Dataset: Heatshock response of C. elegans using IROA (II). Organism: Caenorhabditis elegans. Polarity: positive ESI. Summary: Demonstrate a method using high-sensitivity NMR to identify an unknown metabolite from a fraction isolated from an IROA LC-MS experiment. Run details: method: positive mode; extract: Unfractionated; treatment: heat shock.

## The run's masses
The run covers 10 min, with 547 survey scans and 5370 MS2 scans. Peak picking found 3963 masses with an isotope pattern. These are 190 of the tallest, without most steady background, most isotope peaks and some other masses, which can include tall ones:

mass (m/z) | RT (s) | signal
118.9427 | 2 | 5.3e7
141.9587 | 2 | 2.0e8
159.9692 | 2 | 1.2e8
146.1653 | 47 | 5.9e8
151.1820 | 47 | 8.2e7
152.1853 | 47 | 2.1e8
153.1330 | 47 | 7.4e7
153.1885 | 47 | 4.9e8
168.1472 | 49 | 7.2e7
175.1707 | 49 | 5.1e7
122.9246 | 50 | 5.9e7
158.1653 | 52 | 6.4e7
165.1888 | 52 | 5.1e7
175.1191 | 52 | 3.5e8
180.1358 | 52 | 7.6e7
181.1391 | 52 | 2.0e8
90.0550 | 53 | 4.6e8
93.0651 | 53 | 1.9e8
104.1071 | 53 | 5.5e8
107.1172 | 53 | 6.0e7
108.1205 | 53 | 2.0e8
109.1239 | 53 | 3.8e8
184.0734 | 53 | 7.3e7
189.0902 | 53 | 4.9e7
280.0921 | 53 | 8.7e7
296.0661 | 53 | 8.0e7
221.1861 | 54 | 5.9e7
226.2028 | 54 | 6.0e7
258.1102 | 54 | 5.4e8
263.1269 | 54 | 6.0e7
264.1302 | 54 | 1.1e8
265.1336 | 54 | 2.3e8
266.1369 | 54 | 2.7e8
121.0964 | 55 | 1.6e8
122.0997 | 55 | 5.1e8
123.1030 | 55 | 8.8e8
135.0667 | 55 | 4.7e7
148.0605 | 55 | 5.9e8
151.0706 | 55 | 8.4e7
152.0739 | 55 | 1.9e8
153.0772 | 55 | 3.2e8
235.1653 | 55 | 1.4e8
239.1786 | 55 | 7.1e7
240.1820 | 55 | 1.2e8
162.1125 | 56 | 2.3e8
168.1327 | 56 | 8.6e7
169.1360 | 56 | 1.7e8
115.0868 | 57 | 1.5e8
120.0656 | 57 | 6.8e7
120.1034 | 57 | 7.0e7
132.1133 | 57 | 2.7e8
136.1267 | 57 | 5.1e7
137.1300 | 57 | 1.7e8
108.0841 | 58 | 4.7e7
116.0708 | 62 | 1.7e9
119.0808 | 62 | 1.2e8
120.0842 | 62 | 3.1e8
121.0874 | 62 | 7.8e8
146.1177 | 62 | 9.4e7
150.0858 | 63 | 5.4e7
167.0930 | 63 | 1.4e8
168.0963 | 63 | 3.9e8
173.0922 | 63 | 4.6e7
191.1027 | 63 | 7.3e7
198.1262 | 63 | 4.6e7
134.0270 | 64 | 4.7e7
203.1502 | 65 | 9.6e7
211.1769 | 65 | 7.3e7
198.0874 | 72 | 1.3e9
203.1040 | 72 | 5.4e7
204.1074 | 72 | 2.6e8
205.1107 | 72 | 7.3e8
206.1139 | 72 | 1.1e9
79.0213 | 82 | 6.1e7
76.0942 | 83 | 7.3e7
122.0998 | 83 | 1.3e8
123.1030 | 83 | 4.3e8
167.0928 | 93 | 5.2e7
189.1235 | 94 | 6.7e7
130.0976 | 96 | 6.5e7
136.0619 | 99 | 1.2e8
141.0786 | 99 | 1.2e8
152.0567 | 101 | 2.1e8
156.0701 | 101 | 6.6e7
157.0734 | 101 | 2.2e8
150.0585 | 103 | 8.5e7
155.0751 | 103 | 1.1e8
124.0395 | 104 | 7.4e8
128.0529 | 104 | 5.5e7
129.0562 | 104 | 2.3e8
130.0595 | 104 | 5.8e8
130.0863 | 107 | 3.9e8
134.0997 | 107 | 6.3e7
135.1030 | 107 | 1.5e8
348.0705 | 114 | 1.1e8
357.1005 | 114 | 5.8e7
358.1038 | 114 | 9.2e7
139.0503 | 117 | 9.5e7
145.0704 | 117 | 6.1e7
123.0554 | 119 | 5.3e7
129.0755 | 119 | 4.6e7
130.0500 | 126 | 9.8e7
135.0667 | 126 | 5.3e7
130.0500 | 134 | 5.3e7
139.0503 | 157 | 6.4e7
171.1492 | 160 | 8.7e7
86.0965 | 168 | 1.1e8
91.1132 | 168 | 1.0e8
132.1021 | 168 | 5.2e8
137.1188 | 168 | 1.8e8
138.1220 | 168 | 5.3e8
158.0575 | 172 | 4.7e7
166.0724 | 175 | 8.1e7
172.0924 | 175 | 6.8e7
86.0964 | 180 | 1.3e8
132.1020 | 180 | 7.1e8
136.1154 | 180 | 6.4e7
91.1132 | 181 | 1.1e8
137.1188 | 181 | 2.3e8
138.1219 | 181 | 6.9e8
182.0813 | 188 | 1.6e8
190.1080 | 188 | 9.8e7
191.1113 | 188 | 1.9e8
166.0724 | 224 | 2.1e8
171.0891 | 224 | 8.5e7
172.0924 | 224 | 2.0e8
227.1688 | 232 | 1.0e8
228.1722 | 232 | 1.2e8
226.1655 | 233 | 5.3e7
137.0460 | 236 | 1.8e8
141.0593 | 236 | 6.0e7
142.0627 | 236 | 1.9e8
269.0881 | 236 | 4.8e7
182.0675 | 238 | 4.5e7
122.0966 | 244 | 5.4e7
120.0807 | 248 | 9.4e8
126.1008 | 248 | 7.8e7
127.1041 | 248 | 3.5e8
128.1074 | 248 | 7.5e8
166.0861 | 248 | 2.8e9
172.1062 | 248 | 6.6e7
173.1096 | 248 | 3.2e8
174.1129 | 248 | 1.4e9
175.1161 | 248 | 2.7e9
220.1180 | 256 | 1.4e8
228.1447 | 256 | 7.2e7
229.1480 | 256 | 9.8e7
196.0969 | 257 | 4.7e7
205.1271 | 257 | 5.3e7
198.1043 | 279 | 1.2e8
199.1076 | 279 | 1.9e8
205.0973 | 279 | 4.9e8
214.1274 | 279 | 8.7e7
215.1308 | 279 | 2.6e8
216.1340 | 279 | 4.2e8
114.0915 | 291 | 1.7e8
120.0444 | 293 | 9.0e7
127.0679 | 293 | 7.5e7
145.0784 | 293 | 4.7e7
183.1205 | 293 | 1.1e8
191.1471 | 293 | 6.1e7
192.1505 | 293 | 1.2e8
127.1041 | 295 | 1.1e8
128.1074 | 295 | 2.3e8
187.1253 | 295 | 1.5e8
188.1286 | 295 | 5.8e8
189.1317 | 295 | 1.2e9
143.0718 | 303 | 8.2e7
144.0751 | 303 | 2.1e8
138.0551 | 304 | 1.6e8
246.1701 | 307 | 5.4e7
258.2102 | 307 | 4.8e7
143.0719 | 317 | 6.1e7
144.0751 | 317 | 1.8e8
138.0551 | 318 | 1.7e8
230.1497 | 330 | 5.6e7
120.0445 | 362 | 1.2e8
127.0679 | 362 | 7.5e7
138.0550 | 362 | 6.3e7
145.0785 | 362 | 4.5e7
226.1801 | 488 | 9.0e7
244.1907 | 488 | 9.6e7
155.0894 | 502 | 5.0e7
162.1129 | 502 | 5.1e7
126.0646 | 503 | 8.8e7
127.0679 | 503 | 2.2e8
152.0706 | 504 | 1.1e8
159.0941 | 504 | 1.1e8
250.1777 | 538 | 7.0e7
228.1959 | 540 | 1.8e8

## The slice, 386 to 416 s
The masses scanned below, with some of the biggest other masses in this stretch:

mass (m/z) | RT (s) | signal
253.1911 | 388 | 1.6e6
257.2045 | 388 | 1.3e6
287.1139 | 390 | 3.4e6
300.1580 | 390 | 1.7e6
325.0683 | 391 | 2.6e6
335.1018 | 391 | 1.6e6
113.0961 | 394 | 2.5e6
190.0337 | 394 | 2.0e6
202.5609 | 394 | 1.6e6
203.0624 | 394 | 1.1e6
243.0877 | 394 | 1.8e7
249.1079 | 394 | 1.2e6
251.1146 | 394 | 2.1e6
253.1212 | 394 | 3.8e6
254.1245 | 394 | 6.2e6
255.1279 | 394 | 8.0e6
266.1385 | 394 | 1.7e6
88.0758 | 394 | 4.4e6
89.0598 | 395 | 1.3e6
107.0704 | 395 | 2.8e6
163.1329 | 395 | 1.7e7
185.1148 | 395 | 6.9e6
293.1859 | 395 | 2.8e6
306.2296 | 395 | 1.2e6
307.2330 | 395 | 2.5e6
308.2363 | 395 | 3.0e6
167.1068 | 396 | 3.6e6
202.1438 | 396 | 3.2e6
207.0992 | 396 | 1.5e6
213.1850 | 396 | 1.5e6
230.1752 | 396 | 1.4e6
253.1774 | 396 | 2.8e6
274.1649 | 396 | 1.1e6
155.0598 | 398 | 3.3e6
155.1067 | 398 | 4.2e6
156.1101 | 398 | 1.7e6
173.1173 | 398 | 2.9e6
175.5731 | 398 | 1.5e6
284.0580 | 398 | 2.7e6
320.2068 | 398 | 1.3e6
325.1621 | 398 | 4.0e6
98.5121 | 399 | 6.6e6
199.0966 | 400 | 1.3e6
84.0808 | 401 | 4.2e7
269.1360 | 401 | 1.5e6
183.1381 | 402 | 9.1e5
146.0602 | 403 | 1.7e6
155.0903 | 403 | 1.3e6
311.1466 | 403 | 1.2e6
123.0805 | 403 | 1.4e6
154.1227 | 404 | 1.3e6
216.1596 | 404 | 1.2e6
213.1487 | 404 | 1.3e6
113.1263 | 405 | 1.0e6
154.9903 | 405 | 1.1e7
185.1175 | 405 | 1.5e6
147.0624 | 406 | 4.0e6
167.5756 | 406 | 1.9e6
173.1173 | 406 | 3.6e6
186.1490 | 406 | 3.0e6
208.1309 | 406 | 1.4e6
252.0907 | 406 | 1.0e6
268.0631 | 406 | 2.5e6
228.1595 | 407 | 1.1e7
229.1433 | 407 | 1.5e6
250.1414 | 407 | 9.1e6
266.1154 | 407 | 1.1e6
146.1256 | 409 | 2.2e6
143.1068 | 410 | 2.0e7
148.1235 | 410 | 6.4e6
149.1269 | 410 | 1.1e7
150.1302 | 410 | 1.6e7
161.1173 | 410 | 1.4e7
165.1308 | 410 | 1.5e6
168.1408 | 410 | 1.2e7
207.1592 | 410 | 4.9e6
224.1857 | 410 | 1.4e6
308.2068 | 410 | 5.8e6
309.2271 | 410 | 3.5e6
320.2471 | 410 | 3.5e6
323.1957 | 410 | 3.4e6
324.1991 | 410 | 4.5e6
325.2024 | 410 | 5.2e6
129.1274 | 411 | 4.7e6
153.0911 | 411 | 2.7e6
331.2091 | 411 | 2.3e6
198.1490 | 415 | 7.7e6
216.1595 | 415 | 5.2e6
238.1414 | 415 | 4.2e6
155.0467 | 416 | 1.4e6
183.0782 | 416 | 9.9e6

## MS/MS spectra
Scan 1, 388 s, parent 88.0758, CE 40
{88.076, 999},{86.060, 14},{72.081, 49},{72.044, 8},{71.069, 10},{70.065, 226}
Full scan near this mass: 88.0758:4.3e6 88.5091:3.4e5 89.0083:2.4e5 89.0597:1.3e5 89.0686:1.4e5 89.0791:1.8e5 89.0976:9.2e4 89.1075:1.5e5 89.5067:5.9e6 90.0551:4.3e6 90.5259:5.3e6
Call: C4H10NO+; most likely C4H9NO as [M+H]+. No structure assigned.
Candidates for C4H9NO [M+H]+, with the chance of each:
  2-(1-Aziridinyl)ethanol, OCCN1CC1 (0.12)
  butanal oxime, CCCC=NO (0.05)
  not listed (0.83)

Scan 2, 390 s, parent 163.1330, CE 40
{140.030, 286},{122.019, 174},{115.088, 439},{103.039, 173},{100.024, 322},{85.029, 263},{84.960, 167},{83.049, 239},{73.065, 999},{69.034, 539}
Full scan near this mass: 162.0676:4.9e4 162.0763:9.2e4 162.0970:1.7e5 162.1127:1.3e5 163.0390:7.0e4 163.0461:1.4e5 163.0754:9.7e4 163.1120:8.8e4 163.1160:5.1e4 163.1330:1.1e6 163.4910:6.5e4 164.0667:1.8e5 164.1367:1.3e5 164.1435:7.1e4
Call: Tentative composition C8H19O3+.

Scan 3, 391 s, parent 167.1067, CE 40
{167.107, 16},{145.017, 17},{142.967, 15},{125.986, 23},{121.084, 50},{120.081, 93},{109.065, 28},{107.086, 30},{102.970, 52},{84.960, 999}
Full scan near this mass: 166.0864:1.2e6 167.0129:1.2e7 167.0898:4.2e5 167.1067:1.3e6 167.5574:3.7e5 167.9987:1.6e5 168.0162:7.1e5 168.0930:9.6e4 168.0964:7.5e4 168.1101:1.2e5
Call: Tentative composition C10H15O2+. The call may need more than this one scan. Some main peaks are unassigned, so the spectrum may be mixed. The spectrum may be mixed.

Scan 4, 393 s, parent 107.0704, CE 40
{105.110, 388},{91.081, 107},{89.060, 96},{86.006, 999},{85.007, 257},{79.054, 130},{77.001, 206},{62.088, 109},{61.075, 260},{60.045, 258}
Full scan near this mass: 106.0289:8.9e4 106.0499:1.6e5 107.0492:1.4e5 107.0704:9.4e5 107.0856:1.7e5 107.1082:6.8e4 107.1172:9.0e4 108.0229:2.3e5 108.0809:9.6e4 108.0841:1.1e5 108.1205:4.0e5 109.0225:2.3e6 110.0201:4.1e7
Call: Tentative composition C4H11O3+. The call may need more than this one scan. Some main peaks are unassigned, so the spectrum may be mixed.

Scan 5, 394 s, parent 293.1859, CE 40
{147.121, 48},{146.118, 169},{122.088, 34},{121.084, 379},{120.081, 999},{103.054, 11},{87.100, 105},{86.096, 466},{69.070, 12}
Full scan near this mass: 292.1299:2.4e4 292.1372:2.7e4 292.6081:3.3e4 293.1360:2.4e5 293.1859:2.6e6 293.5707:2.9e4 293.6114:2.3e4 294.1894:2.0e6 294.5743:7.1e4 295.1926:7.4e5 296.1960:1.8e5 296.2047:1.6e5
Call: Small ions: 146.118 C7H16NO2+, 120.081 C8H10N+, 86.096 C5H12N+. Commonly read as 120.081 (phenylalanine immonium), 86.096 (leucine or isoleucine immonium), though other structures fit. No confident formula. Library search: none.

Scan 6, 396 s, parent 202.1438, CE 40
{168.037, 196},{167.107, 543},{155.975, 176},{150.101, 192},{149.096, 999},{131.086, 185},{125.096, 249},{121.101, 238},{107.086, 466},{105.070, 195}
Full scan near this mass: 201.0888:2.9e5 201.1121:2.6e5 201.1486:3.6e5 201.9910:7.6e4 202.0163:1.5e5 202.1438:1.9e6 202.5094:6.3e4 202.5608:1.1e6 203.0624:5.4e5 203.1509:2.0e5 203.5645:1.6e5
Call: The ion is C10H20NO3+.

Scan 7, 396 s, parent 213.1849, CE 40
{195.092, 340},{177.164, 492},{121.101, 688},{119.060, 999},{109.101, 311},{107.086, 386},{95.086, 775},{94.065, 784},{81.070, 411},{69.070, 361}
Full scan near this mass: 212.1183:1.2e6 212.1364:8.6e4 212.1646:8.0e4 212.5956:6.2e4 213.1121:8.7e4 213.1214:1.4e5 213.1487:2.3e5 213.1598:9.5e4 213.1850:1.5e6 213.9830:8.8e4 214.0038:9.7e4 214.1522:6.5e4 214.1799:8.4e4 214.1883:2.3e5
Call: Mass differences fit 2 H2O to 177.164. Tentative composition C13H25O2+.

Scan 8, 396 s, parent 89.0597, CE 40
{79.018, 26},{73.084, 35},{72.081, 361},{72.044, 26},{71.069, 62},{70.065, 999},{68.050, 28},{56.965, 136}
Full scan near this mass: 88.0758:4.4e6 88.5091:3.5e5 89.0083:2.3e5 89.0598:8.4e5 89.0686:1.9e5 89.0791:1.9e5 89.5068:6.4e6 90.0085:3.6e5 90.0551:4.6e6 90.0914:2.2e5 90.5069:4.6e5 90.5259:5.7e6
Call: No confident formula. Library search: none. The spectrum may be mixed.

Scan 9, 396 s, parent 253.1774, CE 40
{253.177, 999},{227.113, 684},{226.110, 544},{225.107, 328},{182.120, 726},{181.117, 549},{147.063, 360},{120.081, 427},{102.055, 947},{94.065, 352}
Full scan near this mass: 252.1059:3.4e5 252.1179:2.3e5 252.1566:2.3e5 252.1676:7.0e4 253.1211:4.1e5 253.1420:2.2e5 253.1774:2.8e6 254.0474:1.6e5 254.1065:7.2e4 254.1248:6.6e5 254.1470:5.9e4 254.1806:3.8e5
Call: No confident formula. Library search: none.

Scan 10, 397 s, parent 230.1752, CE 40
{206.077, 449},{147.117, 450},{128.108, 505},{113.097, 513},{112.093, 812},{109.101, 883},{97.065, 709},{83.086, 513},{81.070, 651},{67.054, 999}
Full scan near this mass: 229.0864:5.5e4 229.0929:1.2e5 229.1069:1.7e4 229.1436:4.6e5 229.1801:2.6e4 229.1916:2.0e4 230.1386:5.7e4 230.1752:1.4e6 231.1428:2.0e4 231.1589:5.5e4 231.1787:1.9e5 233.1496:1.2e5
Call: The ion is C12H24NO3+.

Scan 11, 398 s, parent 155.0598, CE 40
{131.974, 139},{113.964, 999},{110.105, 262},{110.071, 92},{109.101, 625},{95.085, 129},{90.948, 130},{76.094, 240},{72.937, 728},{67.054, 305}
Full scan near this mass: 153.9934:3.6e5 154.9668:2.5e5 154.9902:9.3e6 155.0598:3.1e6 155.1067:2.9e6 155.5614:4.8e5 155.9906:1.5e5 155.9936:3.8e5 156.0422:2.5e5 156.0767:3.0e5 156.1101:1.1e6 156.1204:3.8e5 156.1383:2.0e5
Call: No confident formula. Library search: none. The spectrum may be mixed.

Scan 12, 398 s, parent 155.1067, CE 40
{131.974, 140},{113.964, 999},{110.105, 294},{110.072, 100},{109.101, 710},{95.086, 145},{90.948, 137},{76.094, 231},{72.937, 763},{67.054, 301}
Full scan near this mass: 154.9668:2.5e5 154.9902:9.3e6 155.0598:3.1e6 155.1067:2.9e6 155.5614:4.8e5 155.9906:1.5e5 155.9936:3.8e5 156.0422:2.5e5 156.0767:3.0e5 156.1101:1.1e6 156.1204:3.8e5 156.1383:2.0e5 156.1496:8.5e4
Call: Mass differences fit CH2O2 to 109.101. Small ions: 110.072 C5H8N3+, 109.101 C8H13+, 95.086 C7H11+, 67.054 C5H7+. No confident formula. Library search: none. The spectrum may be mixed.

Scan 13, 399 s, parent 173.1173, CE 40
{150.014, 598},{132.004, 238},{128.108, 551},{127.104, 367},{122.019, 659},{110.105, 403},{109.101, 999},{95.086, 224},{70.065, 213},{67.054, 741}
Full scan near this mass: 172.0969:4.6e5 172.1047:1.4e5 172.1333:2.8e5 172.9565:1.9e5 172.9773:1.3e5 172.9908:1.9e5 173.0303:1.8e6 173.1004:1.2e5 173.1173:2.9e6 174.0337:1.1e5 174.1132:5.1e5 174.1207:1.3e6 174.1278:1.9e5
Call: Mass differences fit CH2O2 + H2O to 109.101. Small ions: 109.101 C8H13+, 95.086 C7H11+, 67.054 C5H7+. No confident formula. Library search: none.

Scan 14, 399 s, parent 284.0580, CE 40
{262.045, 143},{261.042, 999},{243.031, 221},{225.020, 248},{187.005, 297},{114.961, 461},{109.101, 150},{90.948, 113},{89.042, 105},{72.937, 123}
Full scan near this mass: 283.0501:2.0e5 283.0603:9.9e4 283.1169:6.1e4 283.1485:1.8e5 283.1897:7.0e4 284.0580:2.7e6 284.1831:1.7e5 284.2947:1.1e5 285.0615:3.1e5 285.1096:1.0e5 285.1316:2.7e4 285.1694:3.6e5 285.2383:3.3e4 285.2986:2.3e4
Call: Small ions: 109.101 C8H13+. No confident formula. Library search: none.

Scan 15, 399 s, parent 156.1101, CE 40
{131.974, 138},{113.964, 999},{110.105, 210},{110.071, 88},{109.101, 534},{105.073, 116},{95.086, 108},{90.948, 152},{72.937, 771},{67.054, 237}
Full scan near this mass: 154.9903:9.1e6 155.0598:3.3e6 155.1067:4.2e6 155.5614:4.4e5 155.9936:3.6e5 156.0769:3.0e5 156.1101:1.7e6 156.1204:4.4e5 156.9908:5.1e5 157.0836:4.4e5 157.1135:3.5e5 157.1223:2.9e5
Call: Tentative composition C9H15O2+. The selected precursor is its M+1 isotope peak. The spectrum may be mixed.

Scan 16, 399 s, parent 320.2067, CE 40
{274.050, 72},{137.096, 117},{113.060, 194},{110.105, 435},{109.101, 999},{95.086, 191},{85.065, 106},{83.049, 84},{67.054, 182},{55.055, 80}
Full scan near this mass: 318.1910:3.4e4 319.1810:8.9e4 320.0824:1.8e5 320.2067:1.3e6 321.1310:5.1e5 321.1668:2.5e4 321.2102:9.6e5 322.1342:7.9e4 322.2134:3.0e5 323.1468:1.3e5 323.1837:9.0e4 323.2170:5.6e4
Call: Small ions: 113.060 C6H9O2+, 109.101 C8H13+, 95.086 C7H11+, 85.065 C5H9O+, 67.054 C5H7+. No confident formula. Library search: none.

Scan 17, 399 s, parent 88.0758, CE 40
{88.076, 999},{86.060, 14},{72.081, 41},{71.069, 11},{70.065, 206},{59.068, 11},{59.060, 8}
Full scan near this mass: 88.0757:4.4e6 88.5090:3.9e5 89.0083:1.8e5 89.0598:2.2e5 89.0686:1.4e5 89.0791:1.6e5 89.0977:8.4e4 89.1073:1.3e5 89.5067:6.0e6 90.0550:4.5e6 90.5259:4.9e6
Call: The ion is C4H10NO+.

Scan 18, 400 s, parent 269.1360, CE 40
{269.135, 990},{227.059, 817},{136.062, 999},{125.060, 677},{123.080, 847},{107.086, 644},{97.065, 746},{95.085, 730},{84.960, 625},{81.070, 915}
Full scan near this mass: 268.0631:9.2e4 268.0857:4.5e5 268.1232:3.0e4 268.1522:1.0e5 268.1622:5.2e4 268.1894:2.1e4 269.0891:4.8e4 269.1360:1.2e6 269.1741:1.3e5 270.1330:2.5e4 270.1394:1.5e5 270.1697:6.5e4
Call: Tentative composition C12H22NaO5+. The call may need more than this one scan.

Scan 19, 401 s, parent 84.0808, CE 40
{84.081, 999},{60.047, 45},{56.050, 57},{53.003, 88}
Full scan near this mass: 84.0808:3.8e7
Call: Mass differences fit C2H4 to 56.050. The ion is C5H10N+. Possibly formed in the source.

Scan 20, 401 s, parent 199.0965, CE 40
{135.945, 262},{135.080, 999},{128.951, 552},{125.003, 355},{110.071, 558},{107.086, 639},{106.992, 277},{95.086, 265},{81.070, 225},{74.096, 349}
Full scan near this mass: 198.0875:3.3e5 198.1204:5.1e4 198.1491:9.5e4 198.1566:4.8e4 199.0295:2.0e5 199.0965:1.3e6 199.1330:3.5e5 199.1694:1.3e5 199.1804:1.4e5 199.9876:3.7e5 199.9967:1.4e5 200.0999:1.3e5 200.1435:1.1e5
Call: Mass differences fit CH2O2 + H2O to 135.080. The ion is C10H15O4+.

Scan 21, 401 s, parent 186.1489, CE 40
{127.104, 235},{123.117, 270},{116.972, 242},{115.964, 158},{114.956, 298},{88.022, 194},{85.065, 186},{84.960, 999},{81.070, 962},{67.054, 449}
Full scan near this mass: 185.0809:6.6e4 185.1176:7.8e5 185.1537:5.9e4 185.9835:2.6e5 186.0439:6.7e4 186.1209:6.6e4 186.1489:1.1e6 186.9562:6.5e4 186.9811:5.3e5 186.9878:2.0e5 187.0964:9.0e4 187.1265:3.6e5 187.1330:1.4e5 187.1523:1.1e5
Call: The ion is C10H20NO2+. Some main peaks are unassigned, so the spectrum may be mixed.

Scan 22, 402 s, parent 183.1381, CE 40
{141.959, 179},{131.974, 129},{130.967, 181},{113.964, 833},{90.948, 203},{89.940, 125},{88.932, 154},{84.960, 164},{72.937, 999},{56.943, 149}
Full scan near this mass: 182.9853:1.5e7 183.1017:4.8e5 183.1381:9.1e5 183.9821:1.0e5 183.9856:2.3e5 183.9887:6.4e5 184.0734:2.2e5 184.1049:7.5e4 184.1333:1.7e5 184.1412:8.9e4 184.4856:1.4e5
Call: Tentative composition C11H19O2+. The call may need more than this one scan. Some main peaks are unassigned, so the spectrum may be mixed. The spectrum may be mixed.

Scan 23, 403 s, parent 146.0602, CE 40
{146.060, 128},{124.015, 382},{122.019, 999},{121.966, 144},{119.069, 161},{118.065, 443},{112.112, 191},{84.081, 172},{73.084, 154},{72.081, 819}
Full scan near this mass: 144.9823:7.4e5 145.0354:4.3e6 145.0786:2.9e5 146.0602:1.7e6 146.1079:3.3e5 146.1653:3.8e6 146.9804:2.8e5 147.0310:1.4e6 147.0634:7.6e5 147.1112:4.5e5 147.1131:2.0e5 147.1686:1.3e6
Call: Mass differences fit CO to 118.065. Small ions: 118.065 C8H8N+, 84.081 C5H10N+, 72.081 C4H10N+. Commonly read as 84.081 (lysine or pipecolate immonium), though other structures fit. No confident formula. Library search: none. The spectrum may be mixed.

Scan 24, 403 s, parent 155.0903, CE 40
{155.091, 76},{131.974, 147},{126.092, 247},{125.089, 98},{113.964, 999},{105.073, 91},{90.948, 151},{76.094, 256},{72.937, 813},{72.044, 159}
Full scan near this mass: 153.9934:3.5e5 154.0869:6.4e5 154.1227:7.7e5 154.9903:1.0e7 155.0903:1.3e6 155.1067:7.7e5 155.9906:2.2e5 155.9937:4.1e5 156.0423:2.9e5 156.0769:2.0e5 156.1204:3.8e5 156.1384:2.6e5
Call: Small ions: 72.044 C3H6NO+. No confident formula. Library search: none. The spectrum may be mixed.

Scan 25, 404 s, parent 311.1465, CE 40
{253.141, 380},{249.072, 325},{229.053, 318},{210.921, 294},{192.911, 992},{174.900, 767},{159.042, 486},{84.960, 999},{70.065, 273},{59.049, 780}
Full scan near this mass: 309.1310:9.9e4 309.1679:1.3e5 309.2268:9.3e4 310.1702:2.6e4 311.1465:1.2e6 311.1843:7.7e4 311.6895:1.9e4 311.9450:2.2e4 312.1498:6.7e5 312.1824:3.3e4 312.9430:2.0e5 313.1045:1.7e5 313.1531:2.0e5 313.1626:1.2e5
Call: Small ions: 70.065 C4H8N+, 59.049 C3H7O+. Commonly read as 70.065 (proline immonium), though other structures fit. No confident formula. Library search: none.

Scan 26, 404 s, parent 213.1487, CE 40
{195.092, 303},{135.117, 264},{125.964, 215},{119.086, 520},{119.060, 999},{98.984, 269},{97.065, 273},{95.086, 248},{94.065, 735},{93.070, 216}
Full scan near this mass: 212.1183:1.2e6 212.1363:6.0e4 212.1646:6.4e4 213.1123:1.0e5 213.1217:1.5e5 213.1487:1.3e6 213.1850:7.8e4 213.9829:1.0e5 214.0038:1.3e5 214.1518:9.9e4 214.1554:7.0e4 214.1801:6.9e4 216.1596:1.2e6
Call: C12H21O3+; most likely C12H20O3 as [M+H]+. No structure assigned.

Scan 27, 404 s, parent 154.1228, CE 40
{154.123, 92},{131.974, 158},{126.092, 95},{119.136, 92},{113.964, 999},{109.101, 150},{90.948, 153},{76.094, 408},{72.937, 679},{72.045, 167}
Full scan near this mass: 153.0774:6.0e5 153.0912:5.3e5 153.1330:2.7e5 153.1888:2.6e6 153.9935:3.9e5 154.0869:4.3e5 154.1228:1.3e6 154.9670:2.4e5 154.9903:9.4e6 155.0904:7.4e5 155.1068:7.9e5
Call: Mass differences fit CH3NO to 109.101. Tentative composition C9H16NO+. Another ion of the same compound would help confirm this. Some main peaks are unassigned, so the spectrum may be mixed.

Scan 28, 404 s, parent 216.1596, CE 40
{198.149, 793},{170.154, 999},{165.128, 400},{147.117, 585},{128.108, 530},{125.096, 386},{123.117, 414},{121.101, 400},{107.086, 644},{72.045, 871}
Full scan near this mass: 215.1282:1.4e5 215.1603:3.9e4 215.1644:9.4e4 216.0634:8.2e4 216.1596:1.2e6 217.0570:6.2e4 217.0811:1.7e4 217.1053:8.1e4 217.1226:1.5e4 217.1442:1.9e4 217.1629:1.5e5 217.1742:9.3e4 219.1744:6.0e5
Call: C11H22NO3+; most likely C11H21NO3 as [M+H]+. No structure assigned.
Candidates for C11H21NO3 [M+H]+, with the chance of each:
  CN(C)C(=O)CCCCCCCC(=O)O (in silico) (0.19)
  not listed (0.81)

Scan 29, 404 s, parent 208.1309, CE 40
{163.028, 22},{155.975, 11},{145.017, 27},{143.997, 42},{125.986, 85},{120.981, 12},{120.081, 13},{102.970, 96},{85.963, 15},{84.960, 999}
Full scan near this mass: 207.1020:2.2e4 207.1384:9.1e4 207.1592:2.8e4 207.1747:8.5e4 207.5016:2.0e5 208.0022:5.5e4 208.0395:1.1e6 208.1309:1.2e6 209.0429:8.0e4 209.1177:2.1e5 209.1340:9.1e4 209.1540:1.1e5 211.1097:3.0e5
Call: The ion is C10H19NNaO2+. Another ion of the same compound would help confirm this. Some main peaks are unassigned, so the spectrum may be mixed. The spectrum may be mixed.

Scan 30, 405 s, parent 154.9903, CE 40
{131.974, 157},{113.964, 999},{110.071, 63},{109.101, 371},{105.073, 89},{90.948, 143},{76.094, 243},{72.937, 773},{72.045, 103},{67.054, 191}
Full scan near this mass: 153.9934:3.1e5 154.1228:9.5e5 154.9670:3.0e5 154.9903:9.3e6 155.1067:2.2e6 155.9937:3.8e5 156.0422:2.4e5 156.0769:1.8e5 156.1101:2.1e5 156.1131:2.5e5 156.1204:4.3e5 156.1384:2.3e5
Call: Probably not a sample metabolite as such: iron adduct ion, FeC4H7N2O+.

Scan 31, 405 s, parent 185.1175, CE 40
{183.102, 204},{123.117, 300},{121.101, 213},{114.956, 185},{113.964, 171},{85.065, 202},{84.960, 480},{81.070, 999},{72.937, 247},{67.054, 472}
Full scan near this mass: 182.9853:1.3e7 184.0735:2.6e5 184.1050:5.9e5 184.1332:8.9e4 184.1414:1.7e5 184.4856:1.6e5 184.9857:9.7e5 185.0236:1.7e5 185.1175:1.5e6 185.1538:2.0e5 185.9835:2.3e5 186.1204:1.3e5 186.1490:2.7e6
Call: The ion is C10H17O3+.

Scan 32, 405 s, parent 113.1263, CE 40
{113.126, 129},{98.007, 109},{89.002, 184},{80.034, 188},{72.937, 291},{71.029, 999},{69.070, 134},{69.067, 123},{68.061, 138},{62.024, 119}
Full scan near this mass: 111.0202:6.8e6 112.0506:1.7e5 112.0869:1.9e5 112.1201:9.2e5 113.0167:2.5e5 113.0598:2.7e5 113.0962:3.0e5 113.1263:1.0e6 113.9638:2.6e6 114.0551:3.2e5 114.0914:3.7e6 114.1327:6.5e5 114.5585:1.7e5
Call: No confident formula. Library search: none. The spectrum may be mixed.

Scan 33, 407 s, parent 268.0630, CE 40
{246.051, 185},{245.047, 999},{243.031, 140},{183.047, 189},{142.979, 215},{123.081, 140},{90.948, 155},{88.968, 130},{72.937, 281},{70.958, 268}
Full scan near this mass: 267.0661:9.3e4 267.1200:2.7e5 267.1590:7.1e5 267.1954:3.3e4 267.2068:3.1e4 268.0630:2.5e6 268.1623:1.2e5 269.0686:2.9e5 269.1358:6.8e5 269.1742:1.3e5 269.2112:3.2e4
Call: Small ions: 123.081 C8H11O+. No confident formula. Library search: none.

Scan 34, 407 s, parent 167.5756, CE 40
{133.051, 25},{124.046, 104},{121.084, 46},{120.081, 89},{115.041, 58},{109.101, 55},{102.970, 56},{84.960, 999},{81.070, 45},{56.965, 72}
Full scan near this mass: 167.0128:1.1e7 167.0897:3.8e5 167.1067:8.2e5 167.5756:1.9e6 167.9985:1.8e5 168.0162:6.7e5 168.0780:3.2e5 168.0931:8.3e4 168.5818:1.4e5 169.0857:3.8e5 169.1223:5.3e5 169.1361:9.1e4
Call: No confident formula. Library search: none. The spectrum may be mixed.

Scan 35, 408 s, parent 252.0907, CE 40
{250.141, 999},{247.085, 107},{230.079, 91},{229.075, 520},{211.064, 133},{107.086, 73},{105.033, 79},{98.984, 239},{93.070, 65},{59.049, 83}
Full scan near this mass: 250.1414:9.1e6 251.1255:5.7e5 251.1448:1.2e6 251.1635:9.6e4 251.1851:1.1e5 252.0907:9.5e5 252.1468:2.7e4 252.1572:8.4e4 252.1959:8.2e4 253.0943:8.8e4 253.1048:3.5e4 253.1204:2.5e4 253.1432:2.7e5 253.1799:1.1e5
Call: Small ions: 107.086 C8H11+, 93.070 C7H9+, 59.049 C3H7O+. No confident formula. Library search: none.

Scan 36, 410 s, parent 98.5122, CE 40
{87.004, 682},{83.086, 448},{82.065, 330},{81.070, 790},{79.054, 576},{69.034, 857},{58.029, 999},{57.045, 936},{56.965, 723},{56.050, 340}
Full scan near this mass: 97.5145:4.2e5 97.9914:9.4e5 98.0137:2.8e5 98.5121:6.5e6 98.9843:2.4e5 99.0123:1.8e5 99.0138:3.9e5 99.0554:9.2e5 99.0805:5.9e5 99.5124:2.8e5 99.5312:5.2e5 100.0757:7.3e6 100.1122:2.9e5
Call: No confident formula. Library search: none.

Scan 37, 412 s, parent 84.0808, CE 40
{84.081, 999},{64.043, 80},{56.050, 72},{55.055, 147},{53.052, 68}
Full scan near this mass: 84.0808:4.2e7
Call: The ion is C5H10N+. Possibly formed in the source.

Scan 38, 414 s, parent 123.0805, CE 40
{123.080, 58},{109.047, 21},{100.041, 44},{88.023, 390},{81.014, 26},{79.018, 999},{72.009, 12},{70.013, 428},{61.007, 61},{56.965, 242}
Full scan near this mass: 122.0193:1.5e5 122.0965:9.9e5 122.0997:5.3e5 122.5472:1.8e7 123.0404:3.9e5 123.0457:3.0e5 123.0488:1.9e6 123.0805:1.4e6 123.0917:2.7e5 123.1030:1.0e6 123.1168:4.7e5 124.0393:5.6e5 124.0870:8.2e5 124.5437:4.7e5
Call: C8H11O+; most likely C8H10O as [M+H]+. No structure assigned. Some main peaks are unassigned, so the spectrum may be mixed. The spectrum may be mixed.

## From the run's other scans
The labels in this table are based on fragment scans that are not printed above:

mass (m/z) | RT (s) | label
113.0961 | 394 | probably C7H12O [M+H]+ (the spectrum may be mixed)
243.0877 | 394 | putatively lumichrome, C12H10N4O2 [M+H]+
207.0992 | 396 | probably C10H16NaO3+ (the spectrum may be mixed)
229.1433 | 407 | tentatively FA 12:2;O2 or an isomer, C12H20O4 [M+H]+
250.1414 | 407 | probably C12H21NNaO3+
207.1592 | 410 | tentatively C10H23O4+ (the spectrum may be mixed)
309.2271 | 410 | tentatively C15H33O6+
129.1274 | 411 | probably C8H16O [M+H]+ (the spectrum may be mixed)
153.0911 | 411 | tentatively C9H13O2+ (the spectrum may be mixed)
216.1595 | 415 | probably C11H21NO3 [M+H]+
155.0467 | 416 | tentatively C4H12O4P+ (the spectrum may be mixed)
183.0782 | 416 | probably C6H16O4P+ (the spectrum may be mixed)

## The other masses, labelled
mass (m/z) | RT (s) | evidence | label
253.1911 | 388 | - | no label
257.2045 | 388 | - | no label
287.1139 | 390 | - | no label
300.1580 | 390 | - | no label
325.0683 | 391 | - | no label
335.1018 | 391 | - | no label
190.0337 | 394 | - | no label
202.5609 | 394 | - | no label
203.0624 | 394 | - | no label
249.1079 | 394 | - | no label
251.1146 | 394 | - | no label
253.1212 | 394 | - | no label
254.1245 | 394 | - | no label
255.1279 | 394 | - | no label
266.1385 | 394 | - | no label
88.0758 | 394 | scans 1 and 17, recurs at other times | probably C4H9NO [M+H]+ (perhaps background, or a peak's tail)
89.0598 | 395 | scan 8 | no label
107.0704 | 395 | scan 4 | tentatively C4H11O3+ (the spectrum may be mixed)
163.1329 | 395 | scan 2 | tentatively C8H19O3+
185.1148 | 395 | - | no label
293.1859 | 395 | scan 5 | no label
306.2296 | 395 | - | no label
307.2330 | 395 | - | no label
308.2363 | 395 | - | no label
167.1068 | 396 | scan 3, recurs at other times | tentatively C10H15O2+ (the spectrum may be mixed) (perhaps background, or a peak's tail)
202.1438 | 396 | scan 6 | C10H20NO3+
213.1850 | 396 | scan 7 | tentatively C13H25O2+
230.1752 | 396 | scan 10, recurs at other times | C12H24NO3+ (perhaps background, or a peak's tail)
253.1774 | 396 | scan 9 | no label
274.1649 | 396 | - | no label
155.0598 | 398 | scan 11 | no label
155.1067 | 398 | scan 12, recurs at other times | no label (perhaps background, or a peak's tail)
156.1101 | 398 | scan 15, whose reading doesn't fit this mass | no label
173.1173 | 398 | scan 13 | no label
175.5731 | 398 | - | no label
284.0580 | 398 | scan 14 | no label
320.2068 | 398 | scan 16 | no label
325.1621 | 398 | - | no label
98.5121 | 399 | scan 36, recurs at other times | no label (perhaps background, or a peak's tail)
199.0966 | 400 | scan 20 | probably C10H15O4+
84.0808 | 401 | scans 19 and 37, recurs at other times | probably C5H10N+ (perhaps background, or a peak's tail)
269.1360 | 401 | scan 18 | tentatively C12H22NaO5+
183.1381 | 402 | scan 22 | tentatively C11H19O2+ (the spectrum may be mixed)
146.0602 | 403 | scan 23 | no label
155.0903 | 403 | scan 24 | no label
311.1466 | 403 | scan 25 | no label
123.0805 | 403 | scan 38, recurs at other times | probably C8H10O [M+H]+ (the spectrum may be mixed) (perhaps background, or a peak's tail)
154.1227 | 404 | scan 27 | tentatively C9H16NO+ (the spectrum may be mixed)
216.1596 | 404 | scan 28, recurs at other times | probably C11H21NO3 [M+H]+ (perhaps background, or a peak's tail)
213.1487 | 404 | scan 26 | probably C12H20O3 [M+H]+
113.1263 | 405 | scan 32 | no label
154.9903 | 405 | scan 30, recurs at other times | probably an iron adduct ion (perhaps background, or a peak's tail)
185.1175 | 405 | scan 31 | C10H17O3+
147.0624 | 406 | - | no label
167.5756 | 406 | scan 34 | no label
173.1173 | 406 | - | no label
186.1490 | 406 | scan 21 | probably C10H20NO2+ (the spectrum may be mixed)
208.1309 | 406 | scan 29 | probably C10H19NNaO2+ (the spectrum may be mixed)
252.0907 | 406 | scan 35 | no label
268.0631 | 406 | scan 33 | no label
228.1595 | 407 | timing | probably [M+H]+ of the molecule that gives 250.1414 (C12H21NO3)
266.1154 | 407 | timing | probably [M+K]+ of the molecule that gives 250.1414 (C12H21NO3)
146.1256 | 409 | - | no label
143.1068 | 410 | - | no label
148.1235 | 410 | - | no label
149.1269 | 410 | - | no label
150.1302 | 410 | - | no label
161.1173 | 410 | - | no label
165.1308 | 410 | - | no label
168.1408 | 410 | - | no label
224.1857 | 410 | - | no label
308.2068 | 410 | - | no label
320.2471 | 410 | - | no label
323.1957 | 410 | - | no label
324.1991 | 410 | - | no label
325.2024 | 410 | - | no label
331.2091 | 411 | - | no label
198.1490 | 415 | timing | probably [M+H-H2O]+ of the molecule that gives 216.1595 (C11H21NO3)
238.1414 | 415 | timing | probably [M+Na]+ of the molecule that gives 216.1595 (C11H21NO3)

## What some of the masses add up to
- At 407 s, 3 masses probably come from one molecule, C12H21NO3: 250.1414 [M+Na]+, 228.1595 [M+H]+ and 266.1154 [M+K]+.
- At 415 s, 3 masses probably come from one molecule, C11H21NO3: 216.1595 [M+H]+, 238.1414 [M+Na]+ and 198.1490 [M+H-H2O]+.